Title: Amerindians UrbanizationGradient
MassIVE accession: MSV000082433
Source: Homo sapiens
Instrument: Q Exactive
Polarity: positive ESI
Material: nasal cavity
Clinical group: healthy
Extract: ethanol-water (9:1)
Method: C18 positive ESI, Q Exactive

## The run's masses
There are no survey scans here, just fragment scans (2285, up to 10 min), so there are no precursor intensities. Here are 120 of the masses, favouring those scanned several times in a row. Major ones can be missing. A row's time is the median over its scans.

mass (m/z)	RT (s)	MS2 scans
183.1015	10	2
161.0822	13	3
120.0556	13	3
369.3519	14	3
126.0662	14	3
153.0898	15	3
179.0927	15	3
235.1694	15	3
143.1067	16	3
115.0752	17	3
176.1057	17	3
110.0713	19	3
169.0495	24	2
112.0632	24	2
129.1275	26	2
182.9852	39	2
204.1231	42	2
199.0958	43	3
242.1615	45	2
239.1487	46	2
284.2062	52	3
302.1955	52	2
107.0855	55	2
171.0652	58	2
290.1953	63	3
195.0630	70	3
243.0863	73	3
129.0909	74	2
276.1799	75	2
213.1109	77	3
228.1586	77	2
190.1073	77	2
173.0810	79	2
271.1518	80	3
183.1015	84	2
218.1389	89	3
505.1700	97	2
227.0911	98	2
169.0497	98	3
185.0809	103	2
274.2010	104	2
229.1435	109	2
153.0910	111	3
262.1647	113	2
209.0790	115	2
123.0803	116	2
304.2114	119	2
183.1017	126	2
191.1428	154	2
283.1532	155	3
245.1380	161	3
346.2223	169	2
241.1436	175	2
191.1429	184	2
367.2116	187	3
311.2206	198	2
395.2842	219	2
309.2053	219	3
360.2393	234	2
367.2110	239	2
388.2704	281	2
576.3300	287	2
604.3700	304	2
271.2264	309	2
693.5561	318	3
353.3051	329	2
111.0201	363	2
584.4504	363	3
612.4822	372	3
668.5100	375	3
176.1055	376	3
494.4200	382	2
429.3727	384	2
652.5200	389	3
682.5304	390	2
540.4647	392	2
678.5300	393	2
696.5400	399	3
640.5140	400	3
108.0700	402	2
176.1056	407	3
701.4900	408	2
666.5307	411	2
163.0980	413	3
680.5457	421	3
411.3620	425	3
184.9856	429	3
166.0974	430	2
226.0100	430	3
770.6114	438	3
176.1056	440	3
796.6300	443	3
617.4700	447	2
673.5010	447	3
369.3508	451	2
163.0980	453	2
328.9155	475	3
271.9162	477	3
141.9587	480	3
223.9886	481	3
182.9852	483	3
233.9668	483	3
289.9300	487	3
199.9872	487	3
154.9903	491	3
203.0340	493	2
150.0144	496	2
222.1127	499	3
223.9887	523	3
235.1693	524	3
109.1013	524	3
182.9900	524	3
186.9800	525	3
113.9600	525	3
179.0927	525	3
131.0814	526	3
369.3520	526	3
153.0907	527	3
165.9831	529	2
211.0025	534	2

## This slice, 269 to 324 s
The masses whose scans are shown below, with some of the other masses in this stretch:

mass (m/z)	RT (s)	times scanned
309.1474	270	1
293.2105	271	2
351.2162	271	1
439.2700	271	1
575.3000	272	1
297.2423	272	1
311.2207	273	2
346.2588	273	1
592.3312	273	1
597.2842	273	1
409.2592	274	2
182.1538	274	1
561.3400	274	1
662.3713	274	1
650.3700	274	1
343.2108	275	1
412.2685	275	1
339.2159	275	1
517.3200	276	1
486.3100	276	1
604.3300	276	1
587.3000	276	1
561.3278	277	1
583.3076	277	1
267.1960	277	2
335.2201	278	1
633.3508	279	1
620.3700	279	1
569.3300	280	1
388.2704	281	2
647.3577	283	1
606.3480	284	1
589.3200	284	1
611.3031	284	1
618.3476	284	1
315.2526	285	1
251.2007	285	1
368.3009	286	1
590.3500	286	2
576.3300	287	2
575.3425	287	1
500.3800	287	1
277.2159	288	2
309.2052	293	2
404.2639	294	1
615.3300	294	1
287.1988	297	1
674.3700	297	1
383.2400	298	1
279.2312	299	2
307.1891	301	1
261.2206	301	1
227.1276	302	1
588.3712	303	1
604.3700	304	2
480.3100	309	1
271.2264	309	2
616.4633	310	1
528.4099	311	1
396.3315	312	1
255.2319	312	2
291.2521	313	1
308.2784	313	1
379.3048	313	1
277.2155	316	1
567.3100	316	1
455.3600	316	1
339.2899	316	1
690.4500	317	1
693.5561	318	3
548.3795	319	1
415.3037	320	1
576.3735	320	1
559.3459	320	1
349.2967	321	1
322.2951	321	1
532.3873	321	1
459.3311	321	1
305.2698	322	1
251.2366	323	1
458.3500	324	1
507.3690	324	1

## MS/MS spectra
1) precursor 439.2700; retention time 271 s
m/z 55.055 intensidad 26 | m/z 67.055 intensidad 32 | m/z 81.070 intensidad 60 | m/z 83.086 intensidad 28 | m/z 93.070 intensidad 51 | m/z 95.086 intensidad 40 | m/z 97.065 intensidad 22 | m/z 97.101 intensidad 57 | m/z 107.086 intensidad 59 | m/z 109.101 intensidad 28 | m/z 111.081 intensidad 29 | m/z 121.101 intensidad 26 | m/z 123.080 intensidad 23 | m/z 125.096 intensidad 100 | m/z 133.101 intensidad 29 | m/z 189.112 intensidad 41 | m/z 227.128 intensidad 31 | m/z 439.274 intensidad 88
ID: Fragments with one fitting formula: 109.101 C8H13+, 107.086 C8H11+, 97.101 C7H13+, 95.086 C7H11+, 93.070 C7H9+, 83.086 C6H11+, 81.070 C6H9+, 67.055 C5H7+, 55.055 C4H7+. Formula candidates: C24H39O7+ 0.43; C25H35N4O3+ 0.11. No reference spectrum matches.

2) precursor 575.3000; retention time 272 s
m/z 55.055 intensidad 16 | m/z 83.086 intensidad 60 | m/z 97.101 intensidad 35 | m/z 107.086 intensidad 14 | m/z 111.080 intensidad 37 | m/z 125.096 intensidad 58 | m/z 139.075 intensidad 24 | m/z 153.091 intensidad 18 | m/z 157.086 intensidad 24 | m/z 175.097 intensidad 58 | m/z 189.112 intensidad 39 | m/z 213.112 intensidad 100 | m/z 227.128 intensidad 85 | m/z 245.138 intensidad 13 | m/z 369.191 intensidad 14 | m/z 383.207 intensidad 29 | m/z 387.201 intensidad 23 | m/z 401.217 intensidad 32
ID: Fragments with one fitting formula: 107.086 C8H11+, 97.101 C7H13+, 83.086 C6H11+, 55.055 C4H7+. No formula scored well. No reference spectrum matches.

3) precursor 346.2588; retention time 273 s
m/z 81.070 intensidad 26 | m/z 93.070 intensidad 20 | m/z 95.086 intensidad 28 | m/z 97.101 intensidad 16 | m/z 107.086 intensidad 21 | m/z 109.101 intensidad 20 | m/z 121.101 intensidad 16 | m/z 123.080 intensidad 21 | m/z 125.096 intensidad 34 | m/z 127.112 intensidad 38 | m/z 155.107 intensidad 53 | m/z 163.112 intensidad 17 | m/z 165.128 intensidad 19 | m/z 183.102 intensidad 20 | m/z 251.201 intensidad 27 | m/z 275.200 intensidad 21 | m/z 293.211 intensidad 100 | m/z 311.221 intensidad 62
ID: C18H36NO5+; most likely C18H32O5 as [M+NH4]+. No structure assigned.
Peak formulas, by exact mass: 311.221 C18H31O4+ | 293.211 C18H29O3+ | 275.200 C18H27O2+ | 251.201 C16H27O2+ | 183.102 C10H15O3+ | 165.128 C11H17O+ | 163.112 C11H15O+ | 155.107 C9H15O2+ | 127.112 C8H15O+ | 109.101 C8H13+ | 107.086 C8H11+ | 97.101 C7H13+ | 95.086 C7H11+ | 93.070 C7H9+ | 81.070 C6H9+

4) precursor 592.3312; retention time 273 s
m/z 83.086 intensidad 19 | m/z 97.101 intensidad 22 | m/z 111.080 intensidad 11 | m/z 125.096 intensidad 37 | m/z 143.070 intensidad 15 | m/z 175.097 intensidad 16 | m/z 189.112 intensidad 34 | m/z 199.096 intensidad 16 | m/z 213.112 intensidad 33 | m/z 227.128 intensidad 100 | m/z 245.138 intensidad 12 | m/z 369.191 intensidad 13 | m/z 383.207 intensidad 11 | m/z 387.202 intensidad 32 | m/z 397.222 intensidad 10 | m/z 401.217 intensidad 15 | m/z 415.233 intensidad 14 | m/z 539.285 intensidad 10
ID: Ion formula probably C28H50NO12+.
Peak formulas, by exact mass: 539.285 C28H43O10+ | 415.233 C21H35O8+ | 401.217 C20H33O8+ | 397.222 C21H33O7+ | 387.202 C19H31O8+ | 383.207 C20H31O7+ | 369.191 C19H29O7+ | 245.138 C12H21O5+ | 227.128 C12H19O4+ | 213.112 C11H17O4+ | 199.096 C10H15O4+ | 189.112 C9H17O4+ | 175.097 C8H15O4+ | 143.070 C7H11O3+ | 111.080 C7H11O+ | 97.101 C7H13+ | 83.086 C6H11+

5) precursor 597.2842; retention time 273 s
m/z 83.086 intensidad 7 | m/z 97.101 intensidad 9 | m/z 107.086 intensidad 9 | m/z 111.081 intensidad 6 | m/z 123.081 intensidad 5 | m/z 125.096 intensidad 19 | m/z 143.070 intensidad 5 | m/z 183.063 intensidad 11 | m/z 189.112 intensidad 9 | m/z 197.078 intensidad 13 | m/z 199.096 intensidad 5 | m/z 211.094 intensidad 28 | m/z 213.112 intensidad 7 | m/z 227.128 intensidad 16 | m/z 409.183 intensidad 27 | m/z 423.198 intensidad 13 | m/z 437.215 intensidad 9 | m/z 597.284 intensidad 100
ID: Ion formula probably C28H46NaO12+.
Peak formulas, by exact mass: 597.284 C28H46NaO12+ (precursor) | 423.198 C20H32NaO8+ | 409.183 C19H30NaO8+ | 227.128 C12H19O4+ | 213.112 C11H17O4+ | 211.094 C9H16NaO4+ | 199.096 C10H15O4+ | 197.078 C8H14NaO4+ | 189.112 C9H17O4+ | 183.063 C7H12NaO4+ | 143.070 C7H11O3+ | 111.081 C7H11O+ | 107.086 C8H11+ | 97.101 C7H13+ | 83.086 C6H11+

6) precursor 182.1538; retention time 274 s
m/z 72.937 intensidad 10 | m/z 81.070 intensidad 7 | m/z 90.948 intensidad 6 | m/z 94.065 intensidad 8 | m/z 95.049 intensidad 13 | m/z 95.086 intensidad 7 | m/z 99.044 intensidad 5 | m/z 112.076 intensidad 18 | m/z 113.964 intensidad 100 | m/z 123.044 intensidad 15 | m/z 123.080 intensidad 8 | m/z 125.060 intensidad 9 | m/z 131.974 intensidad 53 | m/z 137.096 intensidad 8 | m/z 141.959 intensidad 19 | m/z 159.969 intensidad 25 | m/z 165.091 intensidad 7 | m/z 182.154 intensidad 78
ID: Composition C11H20NO+; not identified further. A better scan would help confirm this. Much of the strong signal is not assigned to this ion.

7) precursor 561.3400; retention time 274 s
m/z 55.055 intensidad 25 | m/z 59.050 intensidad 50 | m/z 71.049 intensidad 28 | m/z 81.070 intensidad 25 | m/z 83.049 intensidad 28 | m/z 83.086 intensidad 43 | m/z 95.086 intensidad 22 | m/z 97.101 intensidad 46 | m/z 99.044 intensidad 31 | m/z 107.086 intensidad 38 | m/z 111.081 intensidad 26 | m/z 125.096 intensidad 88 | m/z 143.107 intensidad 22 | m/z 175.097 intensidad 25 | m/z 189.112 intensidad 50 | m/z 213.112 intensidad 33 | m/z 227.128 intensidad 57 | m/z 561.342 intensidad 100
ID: Ion formula probably C30H50NaO8+. This ion alone may not settle the call.
Peak formulas, by exact mass: 561.342 C30H50NaO8+ (precursor) | 227.128 C12H19O4+ | 213.112 C11H17O4+ | 189.112 C9H17O4+ | 175.097 C8H15O4+ | 143.107 C8H15O2+ | 111.081 C7H11O+ | 107.086 C8H11+ | 99.044 C5H7O2+ | 97.101 C7H13+ | 95.086 C7H11+ | 83.086 C6H11+ | 83.049 C5H7O+ | 81.070 C6H9+ | 71.049 C4H7O+ | 59.050 C3H7O+ | 55.055 C4H7+

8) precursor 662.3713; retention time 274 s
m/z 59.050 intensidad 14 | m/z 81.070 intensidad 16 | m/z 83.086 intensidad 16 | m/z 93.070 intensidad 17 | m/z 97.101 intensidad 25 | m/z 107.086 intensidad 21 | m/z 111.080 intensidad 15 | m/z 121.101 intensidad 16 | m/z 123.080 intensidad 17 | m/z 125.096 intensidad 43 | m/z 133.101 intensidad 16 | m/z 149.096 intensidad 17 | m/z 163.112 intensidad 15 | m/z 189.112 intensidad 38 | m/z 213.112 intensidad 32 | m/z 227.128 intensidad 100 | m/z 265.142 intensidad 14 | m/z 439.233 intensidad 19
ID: Ion formula probably C32H56NO13+. A better scan would help confirm this.
Peak formulas, by exact mass: 439.233 C23H35O8+ | 265.142 C15H21O4+ | 227.128 C12H19O4+ | 213.112 C11H17O4+ | 189.112 C9H17O4+ | 163.112 C11H15O+ | 111.080 C7H11O+ | 107.086 C8H11+ | 97.101 C7H13+ | 93.070 C7H9+ | 83.086 C6H11+ | 81.070 C6H9+ | 59.050 C3H7O+

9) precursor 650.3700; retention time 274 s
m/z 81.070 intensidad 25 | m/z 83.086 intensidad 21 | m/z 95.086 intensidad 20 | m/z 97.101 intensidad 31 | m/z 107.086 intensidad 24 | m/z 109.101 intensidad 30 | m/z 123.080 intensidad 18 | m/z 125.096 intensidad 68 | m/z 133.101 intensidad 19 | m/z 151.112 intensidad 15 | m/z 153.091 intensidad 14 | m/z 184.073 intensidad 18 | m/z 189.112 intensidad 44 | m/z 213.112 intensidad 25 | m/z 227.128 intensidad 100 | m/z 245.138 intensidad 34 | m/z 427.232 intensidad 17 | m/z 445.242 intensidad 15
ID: Ion formula probably C31H56NO13+.
Peak formulas, by exact mass: 445.242 C22H37O9+ | 427.232 C22H35O8+ | 245.138 C12H21O5+ | 227.128 C12H19O4+ | 213.112 C11H17O4+ | 189.112 C9H17O4+ | 153.091 C9H13O2+ | 151.112 C10H15O+ | 109.101 C8H13+ | 107.086 C8H11+ | 97.101 C7H13+ | 95.086 C7H11+ | 83.086 C6H11+ | 81.070 C6H9+

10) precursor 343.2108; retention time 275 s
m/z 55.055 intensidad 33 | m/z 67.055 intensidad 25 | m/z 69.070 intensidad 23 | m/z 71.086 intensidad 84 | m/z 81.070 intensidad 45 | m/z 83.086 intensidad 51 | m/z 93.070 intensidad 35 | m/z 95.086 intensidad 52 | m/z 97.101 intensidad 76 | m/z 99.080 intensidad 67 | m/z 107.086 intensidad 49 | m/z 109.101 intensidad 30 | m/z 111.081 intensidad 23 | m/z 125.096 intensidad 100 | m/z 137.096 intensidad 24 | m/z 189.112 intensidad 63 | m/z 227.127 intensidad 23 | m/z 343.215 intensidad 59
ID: Formula candidates: C18H31O6+ 0.73. If C18H31O6+: assigned product ions: 227.127 C12H19O4+, 189.112 C9H17O4+, 137.096 C9H13O+, 111.081 C7H11O+, 109.101 C8H13+, 107.086 C8H11+, 99.080 C6H11O+, 97.101 C7H13+, 95.086 C7H11+, 93.070 C7H9+, 83.086 C6H11+, 81.070 C6H9+, 71.086 C5H11+, 69.070 C5H9+, 67.055 C5H7+, 55.055 C4H7+. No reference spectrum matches.

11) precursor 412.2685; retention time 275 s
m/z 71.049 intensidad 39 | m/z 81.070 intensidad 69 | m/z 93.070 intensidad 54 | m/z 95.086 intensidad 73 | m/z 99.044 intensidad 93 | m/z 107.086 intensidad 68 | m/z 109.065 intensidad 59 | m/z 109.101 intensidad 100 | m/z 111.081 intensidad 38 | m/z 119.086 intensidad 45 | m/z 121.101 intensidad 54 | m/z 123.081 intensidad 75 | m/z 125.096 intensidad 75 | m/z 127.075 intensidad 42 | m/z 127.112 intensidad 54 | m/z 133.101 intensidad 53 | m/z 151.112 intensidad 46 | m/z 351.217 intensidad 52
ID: Formula candidates: C22H38NO6+ 0.65. If C22H38NO6+: fragments: 351.217 C20H31O5+, 151.112 C10H15O+, 127.112 C8H15O+, 127.075 C7H11O2+, 119.086 C9H11+, 111.081 C7H11O+, 109.101 C8H13+, 109.065 C7H9O+, 107.086 C8H11+, 99.044 C5H7O2+, 95.086 C7H11+, 93.070 C7H9+, 81.070 C6H9+, 71.049 C4H7O+. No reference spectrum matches.

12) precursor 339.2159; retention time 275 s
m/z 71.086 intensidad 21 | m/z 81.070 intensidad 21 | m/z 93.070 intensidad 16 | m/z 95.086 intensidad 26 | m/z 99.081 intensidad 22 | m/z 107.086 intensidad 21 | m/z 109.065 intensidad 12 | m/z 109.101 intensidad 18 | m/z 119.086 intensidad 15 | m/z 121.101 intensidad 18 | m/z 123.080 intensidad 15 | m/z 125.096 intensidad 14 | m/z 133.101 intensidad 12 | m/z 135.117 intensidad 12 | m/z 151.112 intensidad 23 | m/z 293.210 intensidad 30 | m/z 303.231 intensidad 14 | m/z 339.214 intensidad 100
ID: Ion formula probably C19H31O5+. A better scan would help confirm this.
Peak formulas, by exact mass: 339.214 C19H31O5+ (precursor) | 293.210 C18H29O3+ | 151.112 C10H15O+ | 135.117 C10H15+ | 119.086 C9H11+ | 109.101 C8H13+ | 109.065 C7H9O+ | 107.086 C8H11+ | 99.081 C6H11O+ | 95.086 C7H11+ | 93.070 C7H9+ | 81.070 C6H9+ | 71.086 C5H11+

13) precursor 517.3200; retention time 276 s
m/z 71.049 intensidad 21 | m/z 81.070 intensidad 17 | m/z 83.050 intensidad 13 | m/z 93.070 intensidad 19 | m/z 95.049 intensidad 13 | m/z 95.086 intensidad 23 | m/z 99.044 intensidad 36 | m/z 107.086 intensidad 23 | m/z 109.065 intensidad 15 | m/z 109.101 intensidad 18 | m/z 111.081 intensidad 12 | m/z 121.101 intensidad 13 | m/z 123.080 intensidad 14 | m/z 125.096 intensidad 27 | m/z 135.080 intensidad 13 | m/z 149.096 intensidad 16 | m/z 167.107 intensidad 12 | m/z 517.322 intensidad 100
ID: Ion formula probably C26H46NO9+. What was isolated is the M+1 isotope of that ion.

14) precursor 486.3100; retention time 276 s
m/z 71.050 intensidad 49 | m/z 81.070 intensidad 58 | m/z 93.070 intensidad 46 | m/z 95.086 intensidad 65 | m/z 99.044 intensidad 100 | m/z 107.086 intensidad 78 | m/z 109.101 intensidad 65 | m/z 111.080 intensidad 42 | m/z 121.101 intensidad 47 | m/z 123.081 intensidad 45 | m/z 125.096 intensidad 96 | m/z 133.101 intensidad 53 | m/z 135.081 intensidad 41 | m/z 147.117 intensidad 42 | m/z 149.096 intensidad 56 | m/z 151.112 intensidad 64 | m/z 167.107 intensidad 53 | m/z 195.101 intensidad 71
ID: Fragments with one fitting formula: 147.117 C11H15+, 109.101 C8H13+, 107.086 C8H11+, 95.086 C7H11+, 93.070 C7H9+, 81.070 C6H9+, 71.050 C4H7O+. No formula scored well. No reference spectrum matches.

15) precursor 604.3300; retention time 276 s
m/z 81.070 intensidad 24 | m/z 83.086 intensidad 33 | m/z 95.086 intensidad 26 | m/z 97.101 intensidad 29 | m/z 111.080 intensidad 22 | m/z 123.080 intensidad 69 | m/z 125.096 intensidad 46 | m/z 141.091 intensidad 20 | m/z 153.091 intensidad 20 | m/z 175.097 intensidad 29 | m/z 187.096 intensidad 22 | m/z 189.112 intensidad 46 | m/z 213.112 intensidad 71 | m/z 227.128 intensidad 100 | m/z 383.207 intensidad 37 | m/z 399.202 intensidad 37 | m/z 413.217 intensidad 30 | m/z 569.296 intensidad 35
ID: Neutral losses: H2O + NH3 to 569.296. Fragments with one fitting formula: 97.101 C7H13+, 95.086 C7H11+, 83.086 C6H11+, 81.070 C6H9+. Formula candidates: C29H50NO12+ 0.12. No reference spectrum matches.

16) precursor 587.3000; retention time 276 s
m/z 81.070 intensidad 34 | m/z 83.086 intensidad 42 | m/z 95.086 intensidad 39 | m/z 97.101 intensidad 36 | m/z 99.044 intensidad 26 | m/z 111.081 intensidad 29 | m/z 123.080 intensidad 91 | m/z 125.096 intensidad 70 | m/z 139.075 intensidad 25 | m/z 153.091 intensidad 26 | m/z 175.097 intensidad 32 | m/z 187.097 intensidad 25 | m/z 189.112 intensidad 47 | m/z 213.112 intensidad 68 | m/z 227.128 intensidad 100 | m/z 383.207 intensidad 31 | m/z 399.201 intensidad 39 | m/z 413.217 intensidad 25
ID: Formula candidates: C29H48O10P+ 0.60. The first would be C29H47O10P as [M+H]+. If C29H48O10P+: assigned product ions: 383.207 C20H31O7+, 227.128 C12H19O4+, 213.112 C11H17O4+, 189.112 C9H17O4+, 187.097 C9H15O4+, 175.097 C8H15O4+, 153.091 C9H13O2+, 139.075 C8H11O2+, 111.081 C7H11O+, 99.044 C5H7O2+, 97.101 C7H13+, 95.086 C7H11+, 83.086 C6H11+, 81.070 C6H9+. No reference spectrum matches.

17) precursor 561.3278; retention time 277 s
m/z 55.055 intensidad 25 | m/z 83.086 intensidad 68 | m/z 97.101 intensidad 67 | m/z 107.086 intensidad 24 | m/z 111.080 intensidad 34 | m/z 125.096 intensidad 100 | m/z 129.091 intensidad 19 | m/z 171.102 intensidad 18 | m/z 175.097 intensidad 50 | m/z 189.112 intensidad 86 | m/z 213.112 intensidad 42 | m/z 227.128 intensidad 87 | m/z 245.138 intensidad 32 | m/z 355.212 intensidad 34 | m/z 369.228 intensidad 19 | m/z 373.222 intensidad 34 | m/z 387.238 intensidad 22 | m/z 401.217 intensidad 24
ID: Ion formula probably C28H49O11+.
Peak formulas, by exact mass: 401.217 C20H33O8+ | 387.238 C20H35O7+ | 373.222 C19H33O7+ | 369.228 C20H33O6+ | 355.212 C19H31O6+ | 245.138 C12H21O5+ | 227.128 C12H19O4+ | 213.112 C11H17O4+ | 189.112 C9H17O4+ | 175.097 C8H15O4+ | 171.102 C9H15O3+ | 129.091 C7H13O2+ | 111.080 C7H11O+ | 107.086 C8H11+ | 97.101 C7H13+ | 83.086 C6H11+ | 55.055 C4H7+

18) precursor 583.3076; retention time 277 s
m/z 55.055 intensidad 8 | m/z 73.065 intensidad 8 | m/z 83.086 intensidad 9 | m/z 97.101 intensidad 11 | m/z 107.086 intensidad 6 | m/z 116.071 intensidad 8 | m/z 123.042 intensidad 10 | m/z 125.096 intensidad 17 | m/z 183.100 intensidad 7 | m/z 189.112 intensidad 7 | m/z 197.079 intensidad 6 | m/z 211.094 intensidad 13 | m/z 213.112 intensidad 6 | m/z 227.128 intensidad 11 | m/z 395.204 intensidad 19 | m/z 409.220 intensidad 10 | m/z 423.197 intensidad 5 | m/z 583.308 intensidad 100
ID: Ion formula probably C28H48NaO11+.
Peak formulas, by exact mass: 583.308 C28H48NaO11+ (precursor) | 423.197 C20H32NaO8+ | 227.128 C12H19O4+ | 213.112 C11H17O4+ | 211.094 C9H16NaO4+ | 197.079 C8H14NaO4+ | 189.112 C9H17O4+ | 183.100 C8H16NaO3+ | 123.042 C5H8NaO2+ | 107.086 C8H11+ | 97.101 C7H13+ | 83.086 C6H11+ | 73.065 C4H9O+ | 55.055 C4H7+

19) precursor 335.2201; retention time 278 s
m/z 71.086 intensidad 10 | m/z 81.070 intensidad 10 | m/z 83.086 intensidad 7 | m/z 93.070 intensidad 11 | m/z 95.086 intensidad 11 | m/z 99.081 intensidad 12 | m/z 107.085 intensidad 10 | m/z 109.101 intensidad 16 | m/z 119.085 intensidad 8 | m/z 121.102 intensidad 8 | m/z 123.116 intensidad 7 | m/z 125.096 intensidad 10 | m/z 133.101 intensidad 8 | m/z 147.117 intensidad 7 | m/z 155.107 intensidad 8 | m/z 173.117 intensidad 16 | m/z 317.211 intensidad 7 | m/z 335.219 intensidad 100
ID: Neutral losses: H2O to 317.211. Fragments with one fitting formula: 155.107 C9H15O2+, 147.117 C11H15+, 123.116 C9H15+, 119.085 C9H11+, 109.101 C8H13+, 107.085 C8H11+, 95.086 C7H11+, 93.070 C7H9+, 83.086 C6H11+, 81.070 C6H9+, 71.086 C5H11+. No formula scored well. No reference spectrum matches.

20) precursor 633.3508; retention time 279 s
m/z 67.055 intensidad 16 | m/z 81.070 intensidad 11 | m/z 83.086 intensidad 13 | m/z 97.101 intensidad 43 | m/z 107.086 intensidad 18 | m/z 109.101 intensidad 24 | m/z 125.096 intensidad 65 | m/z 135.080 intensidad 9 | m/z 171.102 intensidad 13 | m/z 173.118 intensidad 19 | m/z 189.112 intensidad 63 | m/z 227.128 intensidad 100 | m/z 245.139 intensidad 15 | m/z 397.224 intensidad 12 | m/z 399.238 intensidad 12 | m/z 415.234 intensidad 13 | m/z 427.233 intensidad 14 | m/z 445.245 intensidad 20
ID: Fragments with one fitting formula: 109.101 C8H13+, 107.086 C8H11+, 97.101 C7H13+, 83.086 C6H11+, 81.070 C6H9+, 67.055 C5H7+. Formula candidates: C31H53O13+ 0.15. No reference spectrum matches.

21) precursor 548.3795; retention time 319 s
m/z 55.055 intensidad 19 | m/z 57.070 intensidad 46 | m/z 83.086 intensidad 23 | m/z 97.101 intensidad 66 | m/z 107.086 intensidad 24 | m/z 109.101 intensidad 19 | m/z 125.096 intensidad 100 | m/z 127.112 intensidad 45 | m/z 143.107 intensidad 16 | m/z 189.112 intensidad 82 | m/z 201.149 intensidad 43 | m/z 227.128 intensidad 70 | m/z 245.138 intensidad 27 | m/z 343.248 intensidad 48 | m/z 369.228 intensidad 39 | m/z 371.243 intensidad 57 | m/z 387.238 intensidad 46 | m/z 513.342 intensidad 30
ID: Ion formula probably C28H54NO9+.
Peak formulas, by exact mass: 513.342 C28H49O8+ | 387.238 C20H35O7+ | 371.243 C20H35O6+ | 343.248 C19H35O5+ | 245.138 C12H21O5+ | 227.128 C12H19O4+ | 201.149 C11H21O3+ | 189.112 C9H17O4+ | 143.107 C8H15O2+ | 127.112 C8H15O+ | 109.101 C8H13+ | 107.086 C8H11+ | 97.101 C7H13+ | 83.086 C6H11+ | 57.070 C4H9+ | 55.055 C4H7+

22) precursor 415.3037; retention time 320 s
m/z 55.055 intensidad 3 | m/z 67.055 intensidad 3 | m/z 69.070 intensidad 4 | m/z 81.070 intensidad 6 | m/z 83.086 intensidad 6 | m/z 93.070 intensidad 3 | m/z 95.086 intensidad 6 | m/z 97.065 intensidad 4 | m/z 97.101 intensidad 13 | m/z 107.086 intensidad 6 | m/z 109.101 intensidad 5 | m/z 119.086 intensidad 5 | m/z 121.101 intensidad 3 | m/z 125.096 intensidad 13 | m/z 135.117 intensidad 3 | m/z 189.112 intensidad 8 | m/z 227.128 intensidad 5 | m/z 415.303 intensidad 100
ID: Formula candidates: C23H43O6+ 0.52. The first would be C23H42O6 as [M+H]+. If C23H43O6+: assigned ions: 227.128 C12H19O4+, 189.112 C9H17O4+, 135.117 C10H15+, 119.086 C9H11+, 109.101 C8H13+, 107.086 C8H11+, 97.101 C7H13+, 97.065 C6H9O+, 95.086 C7H11+, 93.070 C7H9+, 83.086 C6H11+, 81.070 C6H9+, 69.070 C5H9+, 67.055 C5H7+, 55.055 C4H7+. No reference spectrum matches.

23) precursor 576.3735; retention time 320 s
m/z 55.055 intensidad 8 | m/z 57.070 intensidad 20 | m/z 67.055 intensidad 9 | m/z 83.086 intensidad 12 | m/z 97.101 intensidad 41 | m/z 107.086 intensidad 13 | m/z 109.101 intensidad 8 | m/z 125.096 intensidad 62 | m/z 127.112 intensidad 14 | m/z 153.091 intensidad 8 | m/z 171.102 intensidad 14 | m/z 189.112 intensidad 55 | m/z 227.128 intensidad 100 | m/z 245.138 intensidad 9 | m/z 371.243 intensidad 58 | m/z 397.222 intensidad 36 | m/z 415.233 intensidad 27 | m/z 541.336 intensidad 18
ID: Ion formula probably C29H54NO10+.
Peak formulas, by exact mass: 541.336 C29H49O9+ | 415.233 C21H35O8+ | 371.243 C20H35O6+ | 245.138 C12H21O5+ | 227.128 C12H19O4+ | 189.112 C9H17O4+ | 171.102 C9H15O3+ | 153.091 C9H13O2+ | 127.112 C8H15O+ | 109.101 C8H13+ | 107.086 C8H11+ | 97.101 C7H13+ | 83.086 C6H11+ | 67.055 C5H7+ | 57.070 C4H9+ | 55.055 C4H7+

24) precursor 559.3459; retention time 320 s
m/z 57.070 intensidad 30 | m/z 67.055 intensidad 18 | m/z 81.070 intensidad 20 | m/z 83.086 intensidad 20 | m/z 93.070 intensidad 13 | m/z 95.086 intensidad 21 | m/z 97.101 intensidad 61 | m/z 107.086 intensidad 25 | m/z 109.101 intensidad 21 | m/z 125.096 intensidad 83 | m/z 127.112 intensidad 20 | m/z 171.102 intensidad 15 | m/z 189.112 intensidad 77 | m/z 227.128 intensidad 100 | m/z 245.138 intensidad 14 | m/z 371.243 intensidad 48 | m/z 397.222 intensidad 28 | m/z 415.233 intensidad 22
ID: Ion formula probably C29H51O10+.
Peak formulas, by exact mass: 415.233 C21H35O8+ | 397.222 C21H33O7+ | 371.243 C20H35O6+ | 245.138 C12H21O5+ | 227.128 C12H19O4+ | 189.112 C9H17O4+ | 171.102 C9H15O3+ | 127.112 C8H15O+ | 109.101 C8H13+ | 107.086 C8H11+ | 97.101 C7H13+ | 95.086 C7H11+ | 93.070 C7H9+ | 83.086 C6H11+ | 81.070 C6H9+ | 67.055 C5H7+ | 57.070 C4H9+

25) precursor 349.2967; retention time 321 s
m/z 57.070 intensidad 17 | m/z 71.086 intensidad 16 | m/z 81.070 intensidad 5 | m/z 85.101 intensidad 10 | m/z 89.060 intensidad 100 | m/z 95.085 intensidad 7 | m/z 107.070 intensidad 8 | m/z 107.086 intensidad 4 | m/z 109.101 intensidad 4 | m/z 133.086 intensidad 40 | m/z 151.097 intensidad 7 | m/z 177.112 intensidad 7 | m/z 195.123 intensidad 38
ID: Tentatively 2-[2-[2-(2-undecoxyethoxy)ethoxy]ethoxy]ethanol, CCCCCCCCCCCOCCOCCOCCOCCO or a related isomer (C19H40O5, [M+H]+). Class: Organooxygen compounds.
Peak formulas, by exact mass: 195.123 C8H19O5+ | 151.097 C6H15O4+ | 109.101 C8H13+ | 107.086 C8H11+ | 107.070 C4H11O3+ | 95.085 C7H11+ | 85.101 C6H13+ | 81.070 C6H9+ | 71.086 C5H11+ | 57.070 C4H9+

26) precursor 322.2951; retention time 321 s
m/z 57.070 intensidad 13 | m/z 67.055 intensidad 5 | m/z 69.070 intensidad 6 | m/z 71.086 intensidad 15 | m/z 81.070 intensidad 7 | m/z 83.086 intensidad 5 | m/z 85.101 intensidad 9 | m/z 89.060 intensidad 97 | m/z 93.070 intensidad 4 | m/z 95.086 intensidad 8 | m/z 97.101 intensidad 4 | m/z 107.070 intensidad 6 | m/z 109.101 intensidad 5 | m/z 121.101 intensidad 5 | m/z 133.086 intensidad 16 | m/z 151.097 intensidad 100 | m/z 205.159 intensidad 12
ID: Tentatively 2-[2-(2-undecoxyethoxy)ethoxy]ethanol, CCCCCCCCCCCOCCOCCOCCO or a related isomer (C17H36O4, [M+NH4]+). Class: Organooxygen compounds.
Peak formulas, by exact mass: 151.097 C6H15O4+ | 109.101 C8H13+ | 107.070 C4H11O3+ | 97.101 C7H13+ | 95.086 C7H11+ | 93.070 C7H9+ | 85.101 C6H13+ | 83.086 C6H11+ | 81.070 C6H9+ | 71.086 C5H11+ | 69.070 C5H9+ | 67.055 C5H7+ | 57.070 C4H9+

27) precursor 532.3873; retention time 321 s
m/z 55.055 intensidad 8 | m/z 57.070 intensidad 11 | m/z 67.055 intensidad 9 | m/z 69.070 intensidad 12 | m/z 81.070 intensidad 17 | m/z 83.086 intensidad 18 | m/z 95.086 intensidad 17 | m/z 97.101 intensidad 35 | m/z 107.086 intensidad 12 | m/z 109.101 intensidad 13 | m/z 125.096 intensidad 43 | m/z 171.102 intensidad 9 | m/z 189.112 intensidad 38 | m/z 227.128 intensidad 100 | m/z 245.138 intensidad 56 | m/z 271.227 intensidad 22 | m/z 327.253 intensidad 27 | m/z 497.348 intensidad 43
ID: Ion formula probably C28H54NO8+.
Peak formulas, by exact mass: 497.348 C28H49O7+ | 327.253 C19H35O4+ | 271.227 C16H31O3+ | 245.138 C12H21O5+ | 227.128 C12H19O4+ | 189.112 C9H17O4+ | 171.102 C9H15O3+ | 109.101 C8H13+ | 107.086 C8H11+ | 97.101 C7H13+ | 95.086 C7H11+ | 83.086 C6H11+ | 81.070 C6H9+ | 69.070 C5H9+ | 67.055 C5H7+ | 57.070 C4H9+ | 55.055 C4H7+

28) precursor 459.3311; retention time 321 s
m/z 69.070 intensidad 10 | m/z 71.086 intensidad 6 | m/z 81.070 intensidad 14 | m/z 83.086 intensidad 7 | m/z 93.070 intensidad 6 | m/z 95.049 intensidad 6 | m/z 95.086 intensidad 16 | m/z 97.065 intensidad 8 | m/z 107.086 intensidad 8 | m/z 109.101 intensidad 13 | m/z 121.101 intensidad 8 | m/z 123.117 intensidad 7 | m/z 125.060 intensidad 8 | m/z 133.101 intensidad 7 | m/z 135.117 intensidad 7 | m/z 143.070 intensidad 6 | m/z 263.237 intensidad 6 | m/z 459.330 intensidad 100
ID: Formula candidates: C25H47O7+ 0.58. The first would be C25H46O7 as [M+H]+. If C25H47O7+: fragments: 263.237 C18H31O+, 143.070 C7H11O3+, 135.117 C10H15+, 125.060 C7H9O2+, 123.117 C9H15+, 109.101 C8H13+, 107.086 C8H11+, 97.065 C6H9O+, 95.086 C7H11+, 95.049 C6H7O+, 93.070 C7H9+, 83.086 C6H11+, 81.070 C6H9+, 71.086 C5H11+, 69.070 C5H9+. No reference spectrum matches.

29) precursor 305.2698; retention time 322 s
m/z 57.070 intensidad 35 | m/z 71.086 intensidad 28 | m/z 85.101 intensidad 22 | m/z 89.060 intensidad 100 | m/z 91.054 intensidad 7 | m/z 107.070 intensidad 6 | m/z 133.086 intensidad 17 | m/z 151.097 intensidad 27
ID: Appears at about the same time as scan 26, and together they fit one molecule, C17H36O4, as [M+NH4]+ there and [M+H]+ here. Tentatively 2-[2-(2-undecoxyethoxy)ethoxy]ethanol, CCCCCCCCCCCOCCOCCOCCO or a related isomer (C17H36O4, [M+H]+). Class: Organooxygen compounds.
Peak formulas, by exact mass: 151.097 C6H15O4+ | 107.070 C4H11O3+ | 91.054 C7H7+ | 85.101 C6H13+ | 71.086 C5H11+ | 57.070 C4H9+

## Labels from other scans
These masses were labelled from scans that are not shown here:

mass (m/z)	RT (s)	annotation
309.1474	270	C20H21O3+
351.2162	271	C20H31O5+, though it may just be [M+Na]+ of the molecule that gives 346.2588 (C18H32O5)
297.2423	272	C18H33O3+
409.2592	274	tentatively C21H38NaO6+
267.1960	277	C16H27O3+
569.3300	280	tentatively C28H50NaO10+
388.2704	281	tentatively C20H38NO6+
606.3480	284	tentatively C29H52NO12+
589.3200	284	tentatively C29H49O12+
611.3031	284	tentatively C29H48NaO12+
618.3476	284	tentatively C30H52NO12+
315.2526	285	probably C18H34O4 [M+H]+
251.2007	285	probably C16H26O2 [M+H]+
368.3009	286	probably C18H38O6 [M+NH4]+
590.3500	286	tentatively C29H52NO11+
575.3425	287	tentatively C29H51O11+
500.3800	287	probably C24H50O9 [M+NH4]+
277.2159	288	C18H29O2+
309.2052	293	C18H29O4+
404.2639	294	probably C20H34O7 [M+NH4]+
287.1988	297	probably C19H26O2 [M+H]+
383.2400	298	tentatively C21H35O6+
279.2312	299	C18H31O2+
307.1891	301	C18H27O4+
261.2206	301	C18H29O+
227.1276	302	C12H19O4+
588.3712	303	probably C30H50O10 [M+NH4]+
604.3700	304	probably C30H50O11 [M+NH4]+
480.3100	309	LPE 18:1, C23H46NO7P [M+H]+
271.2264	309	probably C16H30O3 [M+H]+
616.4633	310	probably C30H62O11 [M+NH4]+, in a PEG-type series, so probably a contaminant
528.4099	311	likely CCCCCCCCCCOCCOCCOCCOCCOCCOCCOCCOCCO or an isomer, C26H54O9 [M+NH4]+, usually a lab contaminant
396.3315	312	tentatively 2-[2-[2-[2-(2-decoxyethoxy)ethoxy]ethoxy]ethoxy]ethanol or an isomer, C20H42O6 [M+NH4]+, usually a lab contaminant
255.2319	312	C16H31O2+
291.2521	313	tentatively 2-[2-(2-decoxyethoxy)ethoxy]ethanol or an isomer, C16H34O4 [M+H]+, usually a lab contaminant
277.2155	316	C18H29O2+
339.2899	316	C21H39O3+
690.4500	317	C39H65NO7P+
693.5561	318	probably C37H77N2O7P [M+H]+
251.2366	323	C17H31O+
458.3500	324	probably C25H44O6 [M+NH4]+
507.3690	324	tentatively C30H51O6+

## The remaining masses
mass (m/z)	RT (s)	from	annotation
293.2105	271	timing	probably [M+H-2H2O]+ of the molecule that gives 346.2588 (C18H32O5)
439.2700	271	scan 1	unknown
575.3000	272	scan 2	unknown
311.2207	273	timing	probably [M+H-H2O]+ of the molecule that gives 346.2588 (C18H32O5)
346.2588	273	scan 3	probably C18H32O5 [M+NH4]+
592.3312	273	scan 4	tentatively C28H50NO12+
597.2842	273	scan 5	tentatively C28H46NaO12+
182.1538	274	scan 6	probably C11H20NO+ (the spectrum may be mixed)
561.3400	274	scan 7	tentatively C30H50NaO8+
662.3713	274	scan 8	tentatively C32H56NO13+
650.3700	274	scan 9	tentatively C31H56NO13+
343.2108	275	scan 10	unknown
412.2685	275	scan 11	unknown
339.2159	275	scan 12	tentatively C19H31O5+
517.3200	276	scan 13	perhaps an isotope peak of C26H46NO9+
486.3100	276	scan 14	unknown
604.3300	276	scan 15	unknown
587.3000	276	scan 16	unknown
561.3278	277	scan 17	tentatively C28H49O11+
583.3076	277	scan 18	tentatively C28H48NaO11+
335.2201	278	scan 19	unknown
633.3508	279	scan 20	unknown
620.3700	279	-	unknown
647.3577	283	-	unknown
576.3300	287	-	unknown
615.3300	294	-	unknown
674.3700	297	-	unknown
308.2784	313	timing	probably [M+NH4]+ of the molecule that gives 291.2521 (tentatively 2-[2-(2-decoxyethoxy)ethoxy]ethanol or an isomer), usually a lab contaminant
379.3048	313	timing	probably [M+H]+ of the molecule that gives 396.3315 (C20H42O6), usually a lab contaminant
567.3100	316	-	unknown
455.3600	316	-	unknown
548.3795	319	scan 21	tentatively C28H54NO9+
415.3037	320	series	probably a PEG-type polymer or detergent, in a series with steps of C2H4O
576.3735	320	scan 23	tentatively C29H54NO10+
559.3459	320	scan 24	tentatively C29H51O10+
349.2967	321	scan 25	tentatively 2-[2-[2-(2-undecoxyethoxy)ethoxy]ethoxy]ethanol or an isomer, C19H40O5 [M+H]+, usually a lab contaminant
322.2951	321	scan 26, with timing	probably [M+NH4]+ of the molecule that gives 305.2698 (tentatively 2-[2-(2-undecoxyethoxy)ethoxy]ethanol or an isomer), usually a lab contaminant
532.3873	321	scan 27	tentatively C28H54NO8+
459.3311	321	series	probably a PEG-type polymer or detergent, in a series with steps of C2H4O
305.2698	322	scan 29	tentatively 2-[2-(2-undecoxyethoxy)ethoxy]ethanol or an isomer, C17H36O4 [M+H]+, usually a lab contaminant

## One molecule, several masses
- At 273 s, 3 masses probably come from one molecule, C18H32O5: 346.2588 [M+NH4]+, 311.2207 [M+H-H2O]+ and 293.2105 [M+H-2H2O]+.
- At 312 s, 2 masses probably come from one molecule, tentatively 2-[2-[2-[2-(2-decoxyethoxy)ethoxy]ethoxy]ethoxy]ethanol or an isomer (C20H42O6), usually a lab contaminant: 396.3315 [M+NH4]+ and 379.3048 [M+H]+.
- At 313 s, 2 masses probably come from one molecule, tentatively 2-[2-(2-decoxyethoxy)ethoxy]ethanol or an isomer (C16H34O4), usually a lab contaminant: 291.2521 [M+H]+ and 308.2784 [M+NH4]+.
- At 322 s, 2 masses probably come from one molecule, tentatively 2-[2-(2-undecoxyethoxy)ethoxy]ethanol or an isomer (C17H36O4), usually a lab contaminant: 305.2698 [M+H]+ and 322.2951 [M+NH4]+.